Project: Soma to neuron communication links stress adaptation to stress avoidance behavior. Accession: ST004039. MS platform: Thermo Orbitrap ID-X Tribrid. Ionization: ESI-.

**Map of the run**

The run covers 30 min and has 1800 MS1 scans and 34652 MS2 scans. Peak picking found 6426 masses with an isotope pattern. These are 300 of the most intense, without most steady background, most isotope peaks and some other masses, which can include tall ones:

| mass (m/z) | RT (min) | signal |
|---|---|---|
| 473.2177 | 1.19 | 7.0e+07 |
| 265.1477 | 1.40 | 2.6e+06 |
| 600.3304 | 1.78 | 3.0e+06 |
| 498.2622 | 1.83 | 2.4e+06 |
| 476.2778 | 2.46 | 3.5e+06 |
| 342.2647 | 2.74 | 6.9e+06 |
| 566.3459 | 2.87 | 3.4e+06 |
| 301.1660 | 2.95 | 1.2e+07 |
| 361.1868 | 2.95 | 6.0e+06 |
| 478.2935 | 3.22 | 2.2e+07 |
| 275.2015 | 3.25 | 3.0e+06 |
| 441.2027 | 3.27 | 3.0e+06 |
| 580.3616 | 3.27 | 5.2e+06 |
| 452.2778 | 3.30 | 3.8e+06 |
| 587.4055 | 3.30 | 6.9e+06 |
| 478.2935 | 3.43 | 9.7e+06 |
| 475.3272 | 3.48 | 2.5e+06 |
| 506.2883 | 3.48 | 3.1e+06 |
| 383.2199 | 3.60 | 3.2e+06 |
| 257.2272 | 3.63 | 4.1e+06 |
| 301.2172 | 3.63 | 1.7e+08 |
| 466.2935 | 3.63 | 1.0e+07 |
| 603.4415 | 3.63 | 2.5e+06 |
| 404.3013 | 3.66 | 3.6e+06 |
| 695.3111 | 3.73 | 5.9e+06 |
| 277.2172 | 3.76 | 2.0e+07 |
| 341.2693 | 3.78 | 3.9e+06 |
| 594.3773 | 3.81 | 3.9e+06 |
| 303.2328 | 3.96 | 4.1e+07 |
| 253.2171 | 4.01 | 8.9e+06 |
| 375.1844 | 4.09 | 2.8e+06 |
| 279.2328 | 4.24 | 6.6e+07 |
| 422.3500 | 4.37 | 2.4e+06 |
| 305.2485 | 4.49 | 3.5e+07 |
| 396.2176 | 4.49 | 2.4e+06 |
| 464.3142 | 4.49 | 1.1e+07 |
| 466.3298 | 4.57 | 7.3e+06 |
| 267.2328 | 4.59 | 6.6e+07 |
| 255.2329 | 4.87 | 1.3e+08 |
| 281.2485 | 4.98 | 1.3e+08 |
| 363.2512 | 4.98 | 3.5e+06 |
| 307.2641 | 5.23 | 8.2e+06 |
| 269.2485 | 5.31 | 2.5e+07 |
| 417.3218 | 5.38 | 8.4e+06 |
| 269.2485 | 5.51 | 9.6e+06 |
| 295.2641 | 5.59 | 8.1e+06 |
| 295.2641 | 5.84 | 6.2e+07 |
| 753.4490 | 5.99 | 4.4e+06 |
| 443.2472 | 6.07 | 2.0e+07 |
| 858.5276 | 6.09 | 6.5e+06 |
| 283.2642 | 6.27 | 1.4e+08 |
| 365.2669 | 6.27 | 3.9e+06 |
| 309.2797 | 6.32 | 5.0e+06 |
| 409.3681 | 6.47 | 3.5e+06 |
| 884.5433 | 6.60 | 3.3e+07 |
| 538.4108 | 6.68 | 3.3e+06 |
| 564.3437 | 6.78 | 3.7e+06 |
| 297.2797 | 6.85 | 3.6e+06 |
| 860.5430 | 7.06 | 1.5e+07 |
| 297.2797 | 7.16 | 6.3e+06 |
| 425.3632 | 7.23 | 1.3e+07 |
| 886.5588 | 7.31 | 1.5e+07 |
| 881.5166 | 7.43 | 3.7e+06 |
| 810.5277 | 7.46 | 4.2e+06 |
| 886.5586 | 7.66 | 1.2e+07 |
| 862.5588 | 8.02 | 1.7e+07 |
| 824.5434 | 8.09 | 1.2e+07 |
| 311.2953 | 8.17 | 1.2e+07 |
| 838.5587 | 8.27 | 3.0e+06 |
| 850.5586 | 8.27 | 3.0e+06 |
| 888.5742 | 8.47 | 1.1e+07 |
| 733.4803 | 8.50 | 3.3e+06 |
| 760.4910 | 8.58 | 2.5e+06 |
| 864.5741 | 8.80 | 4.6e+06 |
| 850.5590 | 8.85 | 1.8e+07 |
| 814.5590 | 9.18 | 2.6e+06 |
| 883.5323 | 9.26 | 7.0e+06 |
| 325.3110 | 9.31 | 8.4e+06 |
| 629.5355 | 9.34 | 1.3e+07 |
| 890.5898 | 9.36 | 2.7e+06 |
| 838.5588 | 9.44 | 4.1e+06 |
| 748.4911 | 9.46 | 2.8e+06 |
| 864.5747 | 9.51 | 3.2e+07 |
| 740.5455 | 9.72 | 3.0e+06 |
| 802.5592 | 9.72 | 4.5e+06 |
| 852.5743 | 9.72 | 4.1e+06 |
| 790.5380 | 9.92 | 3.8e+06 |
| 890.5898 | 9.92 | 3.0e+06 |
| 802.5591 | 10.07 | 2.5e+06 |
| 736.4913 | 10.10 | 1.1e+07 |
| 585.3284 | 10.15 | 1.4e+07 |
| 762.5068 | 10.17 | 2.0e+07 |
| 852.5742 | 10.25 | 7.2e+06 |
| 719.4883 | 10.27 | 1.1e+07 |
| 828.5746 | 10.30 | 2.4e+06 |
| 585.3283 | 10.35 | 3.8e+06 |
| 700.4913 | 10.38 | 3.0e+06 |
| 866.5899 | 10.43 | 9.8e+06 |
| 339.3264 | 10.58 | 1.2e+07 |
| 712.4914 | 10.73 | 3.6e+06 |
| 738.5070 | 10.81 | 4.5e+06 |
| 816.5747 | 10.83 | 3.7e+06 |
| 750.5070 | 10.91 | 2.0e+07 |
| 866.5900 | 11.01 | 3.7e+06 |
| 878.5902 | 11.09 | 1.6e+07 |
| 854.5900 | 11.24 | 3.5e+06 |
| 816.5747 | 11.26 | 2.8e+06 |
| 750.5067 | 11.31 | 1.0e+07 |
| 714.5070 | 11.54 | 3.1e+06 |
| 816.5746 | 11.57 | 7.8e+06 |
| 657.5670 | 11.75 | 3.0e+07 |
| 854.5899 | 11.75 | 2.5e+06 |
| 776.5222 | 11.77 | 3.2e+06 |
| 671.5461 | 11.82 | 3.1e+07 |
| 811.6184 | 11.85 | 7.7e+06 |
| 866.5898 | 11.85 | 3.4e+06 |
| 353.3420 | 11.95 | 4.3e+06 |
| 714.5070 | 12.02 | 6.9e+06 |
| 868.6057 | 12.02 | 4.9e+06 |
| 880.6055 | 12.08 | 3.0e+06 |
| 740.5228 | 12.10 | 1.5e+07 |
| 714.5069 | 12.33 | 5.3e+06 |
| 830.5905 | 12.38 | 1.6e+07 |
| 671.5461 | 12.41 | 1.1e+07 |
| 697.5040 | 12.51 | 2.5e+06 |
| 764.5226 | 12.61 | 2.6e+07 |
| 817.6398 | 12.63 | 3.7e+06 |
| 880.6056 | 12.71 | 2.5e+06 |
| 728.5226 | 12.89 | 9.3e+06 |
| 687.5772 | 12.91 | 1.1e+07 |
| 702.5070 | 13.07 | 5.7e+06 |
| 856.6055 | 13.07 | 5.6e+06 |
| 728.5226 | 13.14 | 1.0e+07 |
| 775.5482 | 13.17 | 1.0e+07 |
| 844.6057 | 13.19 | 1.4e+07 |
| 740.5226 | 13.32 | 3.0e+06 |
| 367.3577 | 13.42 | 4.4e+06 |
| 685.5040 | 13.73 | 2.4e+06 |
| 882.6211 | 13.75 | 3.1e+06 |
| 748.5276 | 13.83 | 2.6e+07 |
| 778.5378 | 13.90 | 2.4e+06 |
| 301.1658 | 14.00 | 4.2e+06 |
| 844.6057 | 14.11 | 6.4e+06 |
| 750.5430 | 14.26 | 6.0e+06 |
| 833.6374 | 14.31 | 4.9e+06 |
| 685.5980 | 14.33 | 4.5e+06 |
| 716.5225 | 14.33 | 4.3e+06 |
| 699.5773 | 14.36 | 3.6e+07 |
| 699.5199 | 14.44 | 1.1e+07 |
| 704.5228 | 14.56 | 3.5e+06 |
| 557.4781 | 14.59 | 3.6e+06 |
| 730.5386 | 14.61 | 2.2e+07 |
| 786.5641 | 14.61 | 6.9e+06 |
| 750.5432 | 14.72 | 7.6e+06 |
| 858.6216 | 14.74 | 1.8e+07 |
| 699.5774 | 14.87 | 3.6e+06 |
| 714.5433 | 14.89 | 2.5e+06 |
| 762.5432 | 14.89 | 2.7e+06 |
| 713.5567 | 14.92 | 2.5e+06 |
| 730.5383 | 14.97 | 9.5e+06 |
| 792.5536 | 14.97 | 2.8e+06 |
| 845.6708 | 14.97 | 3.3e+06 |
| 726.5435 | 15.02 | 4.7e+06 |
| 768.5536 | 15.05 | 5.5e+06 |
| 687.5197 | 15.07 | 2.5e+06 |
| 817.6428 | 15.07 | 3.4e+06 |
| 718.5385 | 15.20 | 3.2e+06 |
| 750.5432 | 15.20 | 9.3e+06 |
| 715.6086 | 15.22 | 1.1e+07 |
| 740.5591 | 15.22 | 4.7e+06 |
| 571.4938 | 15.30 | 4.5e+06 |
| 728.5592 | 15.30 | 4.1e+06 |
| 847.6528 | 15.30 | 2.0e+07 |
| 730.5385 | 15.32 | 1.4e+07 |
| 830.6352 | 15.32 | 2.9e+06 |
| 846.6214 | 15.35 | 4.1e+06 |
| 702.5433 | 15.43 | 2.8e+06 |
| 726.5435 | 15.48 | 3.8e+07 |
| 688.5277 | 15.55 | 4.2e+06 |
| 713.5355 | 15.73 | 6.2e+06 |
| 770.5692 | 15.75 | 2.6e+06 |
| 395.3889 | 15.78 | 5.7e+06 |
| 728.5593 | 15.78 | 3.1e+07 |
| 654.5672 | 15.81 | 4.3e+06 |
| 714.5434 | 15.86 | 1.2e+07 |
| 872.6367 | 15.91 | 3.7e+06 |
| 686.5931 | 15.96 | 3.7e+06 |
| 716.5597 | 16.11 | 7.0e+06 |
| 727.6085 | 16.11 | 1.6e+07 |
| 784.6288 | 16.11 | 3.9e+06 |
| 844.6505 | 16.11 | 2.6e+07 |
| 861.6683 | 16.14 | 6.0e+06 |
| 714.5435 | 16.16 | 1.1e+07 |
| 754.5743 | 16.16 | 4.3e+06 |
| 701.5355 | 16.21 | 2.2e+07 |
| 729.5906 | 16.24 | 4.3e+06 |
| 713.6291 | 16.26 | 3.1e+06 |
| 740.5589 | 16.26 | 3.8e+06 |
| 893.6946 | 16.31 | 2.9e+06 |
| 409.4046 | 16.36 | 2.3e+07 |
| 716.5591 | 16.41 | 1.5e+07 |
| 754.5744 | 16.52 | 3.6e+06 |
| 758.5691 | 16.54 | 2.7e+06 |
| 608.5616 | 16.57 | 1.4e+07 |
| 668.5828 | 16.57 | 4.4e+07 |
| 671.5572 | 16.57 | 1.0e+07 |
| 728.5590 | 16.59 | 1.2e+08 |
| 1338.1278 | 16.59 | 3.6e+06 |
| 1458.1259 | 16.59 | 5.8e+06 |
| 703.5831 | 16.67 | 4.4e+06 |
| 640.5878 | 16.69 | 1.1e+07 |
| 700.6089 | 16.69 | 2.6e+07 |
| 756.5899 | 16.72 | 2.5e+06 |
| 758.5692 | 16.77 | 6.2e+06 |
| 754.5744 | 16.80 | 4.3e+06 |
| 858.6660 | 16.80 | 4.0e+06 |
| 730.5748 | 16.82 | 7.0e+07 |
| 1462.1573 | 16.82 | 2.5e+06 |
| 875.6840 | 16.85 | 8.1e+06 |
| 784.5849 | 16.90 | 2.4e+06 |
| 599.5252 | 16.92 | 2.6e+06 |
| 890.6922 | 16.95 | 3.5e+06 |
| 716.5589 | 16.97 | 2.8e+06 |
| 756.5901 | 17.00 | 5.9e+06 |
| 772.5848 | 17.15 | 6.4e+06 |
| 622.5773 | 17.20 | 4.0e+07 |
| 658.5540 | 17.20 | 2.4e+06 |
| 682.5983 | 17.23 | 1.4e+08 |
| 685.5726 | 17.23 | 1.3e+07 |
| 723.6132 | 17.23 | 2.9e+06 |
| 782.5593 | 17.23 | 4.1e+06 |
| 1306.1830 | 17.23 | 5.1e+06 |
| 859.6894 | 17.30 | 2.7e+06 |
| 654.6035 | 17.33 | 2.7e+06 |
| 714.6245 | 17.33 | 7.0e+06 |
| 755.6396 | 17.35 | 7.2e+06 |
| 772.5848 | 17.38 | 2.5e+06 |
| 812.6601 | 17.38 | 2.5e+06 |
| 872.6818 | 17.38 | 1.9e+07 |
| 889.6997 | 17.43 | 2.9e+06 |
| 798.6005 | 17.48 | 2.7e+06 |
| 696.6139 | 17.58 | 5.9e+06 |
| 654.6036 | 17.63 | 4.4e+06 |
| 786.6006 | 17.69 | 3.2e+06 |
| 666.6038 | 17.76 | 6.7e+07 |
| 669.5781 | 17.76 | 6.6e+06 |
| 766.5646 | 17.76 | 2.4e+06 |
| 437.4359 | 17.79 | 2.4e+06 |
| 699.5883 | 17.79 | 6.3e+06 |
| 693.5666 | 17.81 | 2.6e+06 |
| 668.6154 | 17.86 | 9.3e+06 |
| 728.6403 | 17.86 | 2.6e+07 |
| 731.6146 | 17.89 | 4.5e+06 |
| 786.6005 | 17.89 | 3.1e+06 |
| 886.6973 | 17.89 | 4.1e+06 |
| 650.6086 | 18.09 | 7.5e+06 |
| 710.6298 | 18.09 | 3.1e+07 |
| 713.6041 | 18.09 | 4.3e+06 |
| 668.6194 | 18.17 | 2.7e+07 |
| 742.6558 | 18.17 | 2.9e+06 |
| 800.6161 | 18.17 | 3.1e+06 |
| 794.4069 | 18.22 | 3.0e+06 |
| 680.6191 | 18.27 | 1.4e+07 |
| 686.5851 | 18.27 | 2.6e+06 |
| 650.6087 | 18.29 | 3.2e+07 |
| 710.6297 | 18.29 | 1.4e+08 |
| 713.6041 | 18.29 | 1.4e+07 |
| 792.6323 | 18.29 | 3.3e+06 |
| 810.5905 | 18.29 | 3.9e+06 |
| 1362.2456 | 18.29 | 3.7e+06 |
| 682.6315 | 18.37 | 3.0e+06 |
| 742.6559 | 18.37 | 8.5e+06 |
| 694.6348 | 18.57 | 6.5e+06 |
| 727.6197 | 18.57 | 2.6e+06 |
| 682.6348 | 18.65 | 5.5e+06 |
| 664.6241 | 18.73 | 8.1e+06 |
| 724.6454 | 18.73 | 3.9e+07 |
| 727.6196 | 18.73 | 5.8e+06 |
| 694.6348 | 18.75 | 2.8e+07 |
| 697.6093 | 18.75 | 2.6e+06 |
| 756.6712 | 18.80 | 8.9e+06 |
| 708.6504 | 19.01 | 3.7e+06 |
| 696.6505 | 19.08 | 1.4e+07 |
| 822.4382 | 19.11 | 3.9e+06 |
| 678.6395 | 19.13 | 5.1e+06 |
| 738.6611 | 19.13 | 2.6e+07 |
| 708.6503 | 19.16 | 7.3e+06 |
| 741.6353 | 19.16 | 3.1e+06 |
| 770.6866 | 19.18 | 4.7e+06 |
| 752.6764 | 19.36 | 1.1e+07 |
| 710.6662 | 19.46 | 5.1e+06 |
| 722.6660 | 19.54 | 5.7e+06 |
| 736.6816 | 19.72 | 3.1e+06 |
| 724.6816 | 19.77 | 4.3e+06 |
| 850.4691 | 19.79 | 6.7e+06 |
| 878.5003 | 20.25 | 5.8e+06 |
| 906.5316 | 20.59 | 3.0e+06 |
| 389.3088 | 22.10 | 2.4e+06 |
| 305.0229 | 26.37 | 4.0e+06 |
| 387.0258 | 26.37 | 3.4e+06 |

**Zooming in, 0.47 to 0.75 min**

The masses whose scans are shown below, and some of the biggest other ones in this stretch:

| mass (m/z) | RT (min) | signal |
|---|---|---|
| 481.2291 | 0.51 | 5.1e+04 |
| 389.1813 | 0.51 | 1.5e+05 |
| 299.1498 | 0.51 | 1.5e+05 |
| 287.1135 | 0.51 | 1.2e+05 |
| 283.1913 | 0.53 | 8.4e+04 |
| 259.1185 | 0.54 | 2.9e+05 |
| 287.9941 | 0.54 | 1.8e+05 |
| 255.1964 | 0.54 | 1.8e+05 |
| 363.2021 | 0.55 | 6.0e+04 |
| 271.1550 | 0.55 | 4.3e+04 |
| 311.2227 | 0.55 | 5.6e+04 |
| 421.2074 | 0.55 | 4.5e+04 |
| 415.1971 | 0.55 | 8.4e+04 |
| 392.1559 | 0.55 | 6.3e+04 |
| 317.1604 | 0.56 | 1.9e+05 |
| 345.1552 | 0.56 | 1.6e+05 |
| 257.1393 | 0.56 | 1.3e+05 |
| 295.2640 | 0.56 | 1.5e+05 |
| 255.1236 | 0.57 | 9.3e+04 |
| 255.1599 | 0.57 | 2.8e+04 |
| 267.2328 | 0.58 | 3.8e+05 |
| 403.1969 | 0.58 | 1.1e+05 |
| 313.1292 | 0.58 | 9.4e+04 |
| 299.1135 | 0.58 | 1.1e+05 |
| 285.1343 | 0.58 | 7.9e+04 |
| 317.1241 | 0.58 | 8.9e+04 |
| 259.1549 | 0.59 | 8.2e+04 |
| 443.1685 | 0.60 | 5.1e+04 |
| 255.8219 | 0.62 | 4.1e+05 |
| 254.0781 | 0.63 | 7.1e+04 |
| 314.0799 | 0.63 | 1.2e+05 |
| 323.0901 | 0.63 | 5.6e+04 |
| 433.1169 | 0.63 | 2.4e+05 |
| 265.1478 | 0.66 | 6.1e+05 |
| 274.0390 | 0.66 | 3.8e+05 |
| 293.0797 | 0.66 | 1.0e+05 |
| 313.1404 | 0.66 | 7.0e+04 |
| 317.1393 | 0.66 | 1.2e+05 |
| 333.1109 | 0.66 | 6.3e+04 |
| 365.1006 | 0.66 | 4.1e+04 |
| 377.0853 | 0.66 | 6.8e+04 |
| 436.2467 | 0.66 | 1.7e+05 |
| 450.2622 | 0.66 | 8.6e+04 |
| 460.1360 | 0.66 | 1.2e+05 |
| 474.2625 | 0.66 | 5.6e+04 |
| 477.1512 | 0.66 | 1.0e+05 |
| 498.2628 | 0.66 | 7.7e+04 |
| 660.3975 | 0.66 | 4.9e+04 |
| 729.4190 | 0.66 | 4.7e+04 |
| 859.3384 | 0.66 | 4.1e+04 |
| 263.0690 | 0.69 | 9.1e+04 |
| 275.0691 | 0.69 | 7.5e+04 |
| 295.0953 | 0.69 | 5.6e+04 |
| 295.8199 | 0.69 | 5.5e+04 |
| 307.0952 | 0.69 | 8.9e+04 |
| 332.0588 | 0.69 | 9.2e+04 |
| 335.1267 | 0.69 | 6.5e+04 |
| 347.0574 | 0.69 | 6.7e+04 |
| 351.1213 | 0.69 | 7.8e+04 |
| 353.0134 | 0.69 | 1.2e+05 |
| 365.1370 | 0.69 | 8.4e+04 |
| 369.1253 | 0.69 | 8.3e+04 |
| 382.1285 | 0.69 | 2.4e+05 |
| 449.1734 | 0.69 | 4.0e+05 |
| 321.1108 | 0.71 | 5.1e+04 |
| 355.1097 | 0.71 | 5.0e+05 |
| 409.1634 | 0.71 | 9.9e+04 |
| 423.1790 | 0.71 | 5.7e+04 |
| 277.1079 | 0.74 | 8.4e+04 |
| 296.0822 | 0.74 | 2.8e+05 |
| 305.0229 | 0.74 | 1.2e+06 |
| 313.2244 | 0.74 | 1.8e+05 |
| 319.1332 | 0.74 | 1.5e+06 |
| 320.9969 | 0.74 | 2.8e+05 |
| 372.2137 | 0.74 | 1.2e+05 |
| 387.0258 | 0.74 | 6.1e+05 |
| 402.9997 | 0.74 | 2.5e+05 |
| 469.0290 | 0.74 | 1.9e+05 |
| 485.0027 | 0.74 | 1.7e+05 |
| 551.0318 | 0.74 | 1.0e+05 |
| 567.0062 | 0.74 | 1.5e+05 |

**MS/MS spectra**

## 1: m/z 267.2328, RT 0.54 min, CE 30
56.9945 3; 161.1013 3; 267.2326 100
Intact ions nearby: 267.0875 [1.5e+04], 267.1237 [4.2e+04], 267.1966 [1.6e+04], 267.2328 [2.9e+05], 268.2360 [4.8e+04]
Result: The ion is C17H31O2-. This scan alone may not settle the call.

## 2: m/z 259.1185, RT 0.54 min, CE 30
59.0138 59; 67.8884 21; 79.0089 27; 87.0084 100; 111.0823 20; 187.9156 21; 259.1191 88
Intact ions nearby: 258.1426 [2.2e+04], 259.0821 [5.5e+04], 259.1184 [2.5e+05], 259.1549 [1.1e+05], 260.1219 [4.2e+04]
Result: The ion is C12H19O6-.
Assigned peaks: 259.1191 precursor; 111.0823 C7H11O-; 87.0084 C3H3O3-; 59.0138 C2H3O2-

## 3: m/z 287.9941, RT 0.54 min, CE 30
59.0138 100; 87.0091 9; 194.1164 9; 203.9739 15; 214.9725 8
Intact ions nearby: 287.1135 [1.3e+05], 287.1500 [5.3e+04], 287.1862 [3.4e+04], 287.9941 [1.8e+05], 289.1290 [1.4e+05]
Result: Candidate ion formulas, none certain: C6H11NO8PS- 0.27.

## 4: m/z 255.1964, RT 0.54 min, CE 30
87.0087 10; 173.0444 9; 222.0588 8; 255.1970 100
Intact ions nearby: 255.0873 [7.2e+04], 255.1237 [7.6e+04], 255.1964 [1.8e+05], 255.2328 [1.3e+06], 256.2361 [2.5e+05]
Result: Best ion formula, uncertain: C15H27O3-. The spectrum may be mixed.

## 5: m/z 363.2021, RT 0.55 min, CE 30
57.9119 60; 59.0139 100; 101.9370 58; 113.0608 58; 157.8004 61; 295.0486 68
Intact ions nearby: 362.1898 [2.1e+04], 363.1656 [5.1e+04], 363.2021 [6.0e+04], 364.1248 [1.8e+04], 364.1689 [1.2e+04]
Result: The ion is C17H31O8-. This scan alone may not settle the call. Some main peaks are unassigned, so the spectrum may be mixed.

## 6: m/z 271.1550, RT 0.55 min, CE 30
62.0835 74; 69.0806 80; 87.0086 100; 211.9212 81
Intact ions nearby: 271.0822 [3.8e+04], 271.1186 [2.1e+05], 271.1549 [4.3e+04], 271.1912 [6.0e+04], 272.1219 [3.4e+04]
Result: Best ion formula, uncertain: C14H23O5-. This scan alone may not settle the call. The spectrum may be mixed.

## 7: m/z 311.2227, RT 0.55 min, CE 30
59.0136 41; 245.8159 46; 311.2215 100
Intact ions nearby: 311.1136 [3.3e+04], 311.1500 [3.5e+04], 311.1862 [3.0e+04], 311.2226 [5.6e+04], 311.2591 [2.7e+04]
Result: Best ion formula, uncertain: C18H31O4-. This scan alone may not settle the call. The spectrum may be mixed.

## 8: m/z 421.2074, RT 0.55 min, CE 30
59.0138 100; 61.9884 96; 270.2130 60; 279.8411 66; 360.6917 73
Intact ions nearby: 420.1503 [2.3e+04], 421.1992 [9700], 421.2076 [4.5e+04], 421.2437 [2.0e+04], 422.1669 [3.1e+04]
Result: Best ion formula, uncertain: C19H33O10-. Another ion of the same compound would help confirm this. Some main peaks are unassigned, so the spectrum may be mixed. The spectrum may be mixed.

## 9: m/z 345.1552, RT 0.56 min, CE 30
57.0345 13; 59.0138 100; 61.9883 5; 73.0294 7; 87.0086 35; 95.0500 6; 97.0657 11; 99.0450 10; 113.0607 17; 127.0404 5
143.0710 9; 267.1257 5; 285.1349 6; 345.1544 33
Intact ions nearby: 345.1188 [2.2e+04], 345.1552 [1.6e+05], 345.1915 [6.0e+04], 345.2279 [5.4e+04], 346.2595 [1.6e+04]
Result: The ion is C16H25O8-.
Assigned peaks: 345.1544 precursor; 285.1349 C14H21O6- (C2H4O2 lost); 143.0710 C7H11O3-; 127.0404 C6H7O3-; 113.0607 C6H9O2-; 99.0450 C5H7O2-; 97.0657 C6H9O-; 95.0500 C6H7O-; 87.0086 C3H3O3-; 73.0294 C3H5O2-; 59.0138 C2H3O2-; 57.0345 C3H5O-

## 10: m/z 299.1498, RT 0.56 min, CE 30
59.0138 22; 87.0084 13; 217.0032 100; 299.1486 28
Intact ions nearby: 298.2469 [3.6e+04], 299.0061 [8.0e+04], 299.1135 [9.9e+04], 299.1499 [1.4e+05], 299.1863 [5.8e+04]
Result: Best ion formula, uncertain: C15H23O6-. Another ion of the same compound would help confirm this. The spectrum may be mixed.

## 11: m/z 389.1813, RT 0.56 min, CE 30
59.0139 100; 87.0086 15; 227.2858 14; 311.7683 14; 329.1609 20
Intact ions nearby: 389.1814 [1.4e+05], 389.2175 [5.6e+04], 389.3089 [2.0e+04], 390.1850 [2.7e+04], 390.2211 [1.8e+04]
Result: The ion is C18H29O9-.
Assigned peaks: 329.1609 C16H25O7- (C2H4O2 lost); 87.0086 C3H3O3-; 59.0139 C2H3O2-

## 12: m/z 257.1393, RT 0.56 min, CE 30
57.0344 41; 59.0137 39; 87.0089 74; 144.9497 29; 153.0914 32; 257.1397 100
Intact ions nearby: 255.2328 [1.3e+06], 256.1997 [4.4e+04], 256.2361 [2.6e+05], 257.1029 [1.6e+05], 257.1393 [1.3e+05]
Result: The ion is C13H21O5-.
Assigned peaks: 257.1397 precursor; 153.0914 C9H13O2-; 87.0089 C3H3O3-; 59.0137 C2H3O2-; 57.0344 C3H5O-

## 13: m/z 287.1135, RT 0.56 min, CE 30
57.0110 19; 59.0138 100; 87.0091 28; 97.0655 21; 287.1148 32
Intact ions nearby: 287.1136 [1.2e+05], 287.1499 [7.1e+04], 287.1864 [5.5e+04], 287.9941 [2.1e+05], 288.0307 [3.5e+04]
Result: Best ion formula, uncertain: C13H19O7-. The spectrum may be mixed.
Assigned peaks: 287.1148 precursor; 97.0655 C6H9O-; 87.0091 C3H3O3-; 59.0138 C2H3O2-

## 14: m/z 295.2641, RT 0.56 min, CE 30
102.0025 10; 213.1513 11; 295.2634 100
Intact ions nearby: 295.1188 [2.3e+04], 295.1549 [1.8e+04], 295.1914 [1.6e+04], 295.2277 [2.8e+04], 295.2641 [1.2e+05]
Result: Best ion formula, uncertain: C19H35O2-. This scan alone may not settle the call.

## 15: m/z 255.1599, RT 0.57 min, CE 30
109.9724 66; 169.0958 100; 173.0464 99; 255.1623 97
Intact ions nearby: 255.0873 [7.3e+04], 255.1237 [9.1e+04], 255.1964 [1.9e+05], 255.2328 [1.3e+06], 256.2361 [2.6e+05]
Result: Best ion formula, uncertain: C14H23O4-. This scan alone may not settle the call. The spectrum may be mixed.

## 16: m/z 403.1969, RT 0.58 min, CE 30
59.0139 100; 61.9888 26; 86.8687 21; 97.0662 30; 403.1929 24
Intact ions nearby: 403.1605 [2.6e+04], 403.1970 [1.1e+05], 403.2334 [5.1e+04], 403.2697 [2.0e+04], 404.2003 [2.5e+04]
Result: Best ion formula, uncertain: C19H31O9-. This scan alone may not settle the call.
Assigned peaks: 403.1929 precursor; 97.0662 C6H9O-; 59.0139 C2H3O2-

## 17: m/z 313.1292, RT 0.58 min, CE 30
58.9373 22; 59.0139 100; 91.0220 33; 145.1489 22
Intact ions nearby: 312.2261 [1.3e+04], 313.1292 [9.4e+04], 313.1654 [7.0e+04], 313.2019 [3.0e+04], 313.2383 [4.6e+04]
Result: Best ion formula, uncertain: C15H21O7-. This scan alone may not settle the call. The spectrum may be mixed.
Assigned peaks: 59.0139 C2H3O2-

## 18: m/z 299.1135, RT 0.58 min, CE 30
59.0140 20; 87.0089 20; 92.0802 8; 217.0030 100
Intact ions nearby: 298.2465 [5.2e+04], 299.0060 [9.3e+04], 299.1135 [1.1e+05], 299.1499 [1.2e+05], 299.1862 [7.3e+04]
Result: Best ion formula, uncertain: C14H19O7-. Another ion of the same compound would help confirm this. Some main peaks are unassigned, so the spectrum may be mixed. The spectrum may be mixed.

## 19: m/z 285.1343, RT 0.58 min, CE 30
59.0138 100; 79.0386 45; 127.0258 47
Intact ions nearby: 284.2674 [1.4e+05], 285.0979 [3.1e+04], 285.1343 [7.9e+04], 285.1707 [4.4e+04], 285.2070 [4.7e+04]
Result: Best ion formula, uncertain: C14H21O6-. This scan alone may not settle the call. The spectrum may be mixed.
Assigned peaks: 59.0138 C2H3O2-

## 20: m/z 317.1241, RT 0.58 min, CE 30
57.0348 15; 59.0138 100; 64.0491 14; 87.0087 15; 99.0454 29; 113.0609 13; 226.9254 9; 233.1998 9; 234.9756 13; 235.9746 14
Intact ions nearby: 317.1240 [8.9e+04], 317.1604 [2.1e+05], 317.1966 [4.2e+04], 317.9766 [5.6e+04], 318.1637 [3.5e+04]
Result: The ion is C14H21O8-. This scan alone may not settle the call. The spectrum may be mixed.
Assigned peaks: 113.0609 C6H9O2-; 99.0454 C5H7O2-; 87.0087 C3H3O3-; 59.0138 C2H3O2-; 57.0348 C3H5O-

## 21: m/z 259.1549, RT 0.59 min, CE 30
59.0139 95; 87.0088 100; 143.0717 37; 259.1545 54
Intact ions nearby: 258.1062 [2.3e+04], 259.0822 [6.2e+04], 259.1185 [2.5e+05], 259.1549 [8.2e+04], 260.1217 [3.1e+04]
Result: The ion is C13H23O5-.
Assigned peaks: 259.1545 precursor; 143.0717 C7H11O3-; 87.0088 C3H3O3-; 59.0139 C2H3O2-

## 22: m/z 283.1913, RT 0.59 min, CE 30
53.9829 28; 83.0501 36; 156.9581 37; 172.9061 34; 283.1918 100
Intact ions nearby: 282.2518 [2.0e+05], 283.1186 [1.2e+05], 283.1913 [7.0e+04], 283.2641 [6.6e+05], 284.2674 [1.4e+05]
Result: The ion is C16H27O4-. This scan alone may not settle the call. The spectrum may be mixed.

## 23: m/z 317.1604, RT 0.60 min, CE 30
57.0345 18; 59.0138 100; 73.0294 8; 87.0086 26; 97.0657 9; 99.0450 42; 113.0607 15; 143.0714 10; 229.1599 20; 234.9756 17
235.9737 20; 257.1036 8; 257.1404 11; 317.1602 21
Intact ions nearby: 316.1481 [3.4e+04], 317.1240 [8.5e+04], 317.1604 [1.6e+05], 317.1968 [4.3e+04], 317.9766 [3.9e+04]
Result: Best ion formula, uncertain: C15H25O7-.
Assigned peaks: 317.1602 precursor; 257.1036 C12H17O6- (C3H8O lost); 143.0714 C7H11O3-; 113.0607 C6H9O2-; 99.0450 C5H7O2-; 97.0657 C6H9O-; 87.0086 C3H3O3-; 73.0294 C3H5O2-; 59.0138 C2H3O2-; 57.0345 C3H5O-

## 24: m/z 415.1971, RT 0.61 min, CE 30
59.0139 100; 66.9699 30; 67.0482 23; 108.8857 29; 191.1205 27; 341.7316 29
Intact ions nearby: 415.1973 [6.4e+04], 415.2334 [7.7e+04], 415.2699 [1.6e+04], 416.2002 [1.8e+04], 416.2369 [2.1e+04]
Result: The ion is C20H31O9-. This scan alone may not settle the call. Some main peaks are unassigned, so the spectrum may be mixed. The spectrum may be mixed.

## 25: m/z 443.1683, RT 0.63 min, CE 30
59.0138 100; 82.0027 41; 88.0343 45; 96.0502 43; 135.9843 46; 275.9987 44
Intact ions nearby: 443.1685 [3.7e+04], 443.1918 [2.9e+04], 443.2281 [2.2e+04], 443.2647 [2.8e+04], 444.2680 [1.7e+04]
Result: Best ion formula, uncertain: C18H32ClO10-. Another ion of the same compound would help confirm this. Some main peaks are unassigned, so the spectrum may be mixed. The spectrum may be mixed.

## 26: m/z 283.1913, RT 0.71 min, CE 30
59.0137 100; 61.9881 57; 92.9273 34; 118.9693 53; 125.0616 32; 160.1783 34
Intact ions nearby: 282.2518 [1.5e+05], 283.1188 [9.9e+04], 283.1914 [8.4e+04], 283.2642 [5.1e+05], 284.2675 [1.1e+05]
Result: Best ion formula, uncertain: C16H27O4-. The spectrum may be mixed.

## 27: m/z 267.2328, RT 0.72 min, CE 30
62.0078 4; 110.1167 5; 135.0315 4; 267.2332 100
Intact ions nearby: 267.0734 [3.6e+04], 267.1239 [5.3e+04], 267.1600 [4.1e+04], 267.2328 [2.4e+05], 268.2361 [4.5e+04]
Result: Best ion formula, uncertain: C17H31O2-. This scan alone may not settle the call.

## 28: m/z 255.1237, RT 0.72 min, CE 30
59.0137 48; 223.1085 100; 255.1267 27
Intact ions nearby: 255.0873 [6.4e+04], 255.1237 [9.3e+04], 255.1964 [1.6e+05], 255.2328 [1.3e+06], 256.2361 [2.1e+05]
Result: Best ion formula, uncertain: C13H19O5-. This scan alone may not settle the call. The spectrum may be mixed.

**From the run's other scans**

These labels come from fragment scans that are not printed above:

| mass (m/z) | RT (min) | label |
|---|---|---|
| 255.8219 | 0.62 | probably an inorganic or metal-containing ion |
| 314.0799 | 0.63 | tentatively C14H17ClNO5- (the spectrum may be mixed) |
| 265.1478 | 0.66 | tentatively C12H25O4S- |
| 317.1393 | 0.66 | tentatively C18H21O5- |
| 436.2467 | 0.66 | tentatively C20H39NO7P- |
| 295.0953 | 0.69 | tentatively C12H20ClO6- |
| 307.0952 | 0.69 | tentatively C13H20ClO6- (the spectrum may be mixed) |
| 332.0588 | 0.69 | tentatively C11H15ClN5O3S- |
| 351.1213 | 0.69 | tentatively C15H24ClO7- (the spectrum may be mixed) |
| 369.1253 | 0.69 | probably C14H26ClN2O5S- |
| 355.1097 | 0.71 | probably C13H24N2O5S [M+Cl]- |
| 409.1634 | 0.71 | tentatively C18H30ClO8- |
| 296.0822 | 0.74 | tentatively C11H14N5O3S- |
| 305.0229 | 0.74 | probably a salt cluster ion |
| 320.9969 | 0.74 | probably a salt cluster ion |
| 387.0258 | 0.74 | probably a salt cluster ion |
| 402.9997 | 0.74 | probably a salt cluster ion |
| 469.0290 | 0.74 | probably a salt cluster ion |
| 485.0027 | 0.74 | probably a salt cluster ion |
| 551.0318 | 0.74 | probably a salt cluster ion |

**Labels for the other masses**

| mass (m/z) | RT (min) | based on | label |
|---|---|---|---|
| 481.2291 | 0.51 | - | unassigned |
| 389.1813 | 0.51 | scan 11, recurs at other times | C18H29O9- (perhaps background, or a peak's tail) |
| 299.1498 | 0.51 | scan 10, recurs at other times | tentatively C15H23O6- (the spectrum may be mixed) (perhaps background, or a peak's tail) |
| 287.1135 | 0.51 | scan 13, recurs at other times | tentatively C13H19O7- (the spectrum may be mixed) (perhaps background, or a peak's tail) |
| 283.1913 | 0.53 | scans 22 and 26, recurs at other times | probably C16H27O4- (the spectrum may be mixed) (perhaps background, or a peak's tail) |
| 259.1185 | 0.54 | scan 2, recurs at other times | C12H19O6- (perhaps background, or a peak's tail) |
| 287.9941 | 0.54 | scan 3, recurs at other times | unassigned (perhaps background, or a peak's tail) |
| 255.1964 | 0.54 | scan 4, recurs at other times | tentatively C15H27O3- (the spectrum may be mixed) (perhaps background, or a peak's tail) |
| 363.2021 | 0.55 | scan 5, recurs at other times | probably C17H31O8- (the spectrum may be mixed) (perhaps background, or a peak's tail) |
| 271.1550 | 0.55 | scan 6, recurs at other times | tentatively C14H23O5- (the spectrum may be mixed) (perhaps background, or a peak's tail) |
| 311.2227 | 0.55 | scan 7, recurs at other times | tentatively C18H31O4- (the spectrum may be mixed) (perhaps background, or a peak's tail) |
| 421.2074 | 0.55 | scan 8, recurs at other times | tentatively C19H33O10- (the spectrum may be mixed) (perhaps background, or a peak's tail) |
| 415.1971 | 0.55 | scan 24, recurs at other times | probably C20H31O9- (the spectrum may be mixed) (perhaps background, or a peak's tail) |
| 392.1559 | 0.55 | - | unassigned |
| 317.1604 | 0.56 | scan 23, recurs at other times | tentatively C15H25O7- (perhaps background, or a peak's tail) |
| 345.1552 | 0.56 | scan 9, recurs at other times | C16H25O8- (perhaps background, or a peak's tail) |
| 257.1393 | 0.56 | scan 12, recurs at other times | C13H21O5- (perhaps background, or a peak's tail) |
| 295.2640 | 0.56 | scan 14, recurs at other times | tentatively C19H35O2- (perhaps background, or a peak's tail) |
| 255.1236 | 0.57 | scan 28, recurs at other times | tentatively C13H19O5- (the spectrum may be mixed) (perhaps background, or a peak's tail) |
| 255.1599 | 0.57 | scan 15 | tentatively C14H23O4- (the spectrum may be mixed) |
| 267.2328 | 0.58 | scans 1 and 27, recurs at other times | probably C17H31O2- (perhaps background, or a peak's tail) |
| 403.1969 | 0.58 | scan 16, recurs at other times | tentatively C19H31O9- (perhaps background, or a peak's tail) |
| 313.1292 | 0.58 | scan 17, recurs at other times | tentatively C15H21O7- (the spectrum may be mixed) (perhaps background, or a peak's tail) |
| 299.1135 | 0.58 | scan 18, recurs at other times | tentatively C14H19O7- (the spectrum may be mixed) (perhaps background, or a peak's tail) |
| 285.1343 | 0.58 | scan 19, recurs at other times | tentatively C14H21O6- (the spectrum may be mixed) (perhaps background, or a peak's tail) |
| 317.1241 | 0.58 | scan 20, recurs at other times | probably C14H21O8- (the spectrum may be mixed) (perhaps background, or a peak's tail) |
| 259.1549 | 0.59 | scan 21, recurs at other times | C13H23O5- (perhaps background, or a peak's tail) |
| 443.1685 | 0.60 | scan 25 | tentatively C18H32ClO10- (the spectrum may be mixed) |
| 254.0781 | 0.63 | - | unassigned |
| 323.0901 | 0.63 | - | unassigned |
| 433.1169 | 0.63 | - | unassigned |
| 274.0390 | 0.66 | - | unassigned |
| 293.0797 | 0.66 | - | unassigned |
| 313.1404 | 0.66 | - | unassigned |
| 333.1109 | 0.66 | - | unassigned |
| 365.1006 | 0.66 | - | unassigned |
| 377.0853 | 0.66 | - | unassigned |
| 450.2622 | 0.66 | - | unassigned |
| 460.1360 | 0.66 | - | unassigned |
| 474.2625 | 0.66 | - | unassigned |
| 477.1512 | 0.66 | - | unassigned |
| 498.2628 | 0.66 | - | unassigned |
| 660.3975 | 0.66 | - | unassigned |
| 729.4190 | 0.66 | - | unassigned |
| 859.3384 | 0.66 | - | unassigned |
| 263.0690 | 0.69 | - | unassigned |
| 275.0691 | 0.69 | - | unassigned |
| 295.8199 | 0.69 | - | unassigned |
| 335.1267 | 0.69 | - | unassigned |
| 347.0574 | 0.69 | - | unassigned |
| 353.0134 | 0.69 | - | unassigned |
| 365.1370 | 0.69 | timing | probably [M+HCOO]- of the molecule that gives 355.1097 (C13H24N2O5S) |
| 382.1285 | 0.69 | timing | probably [M+NO3]- of the molecule that gives 355.1097 (C13H24N2O5S) |
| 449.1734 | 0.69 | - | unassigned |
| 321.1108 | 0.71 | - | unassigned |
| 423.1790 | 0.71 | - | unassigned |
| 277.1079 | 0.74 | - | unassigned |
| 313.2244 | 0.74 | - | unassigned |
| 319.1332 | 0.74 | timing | probably [M-H]- of the molecule that gives 355.1097 (C13H24N2O5S) |
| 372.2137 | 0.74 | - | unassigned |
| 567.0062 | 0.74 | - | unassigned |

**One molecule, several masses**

- At 0.71 min, 4 masses probably come from one molecule, C13H24N2O5S: 355.1097 [M+Cl]-, 319.1332 [M-H]-, 365.1370 [M+HCOO]- and 382.1285 [M+NO3]-.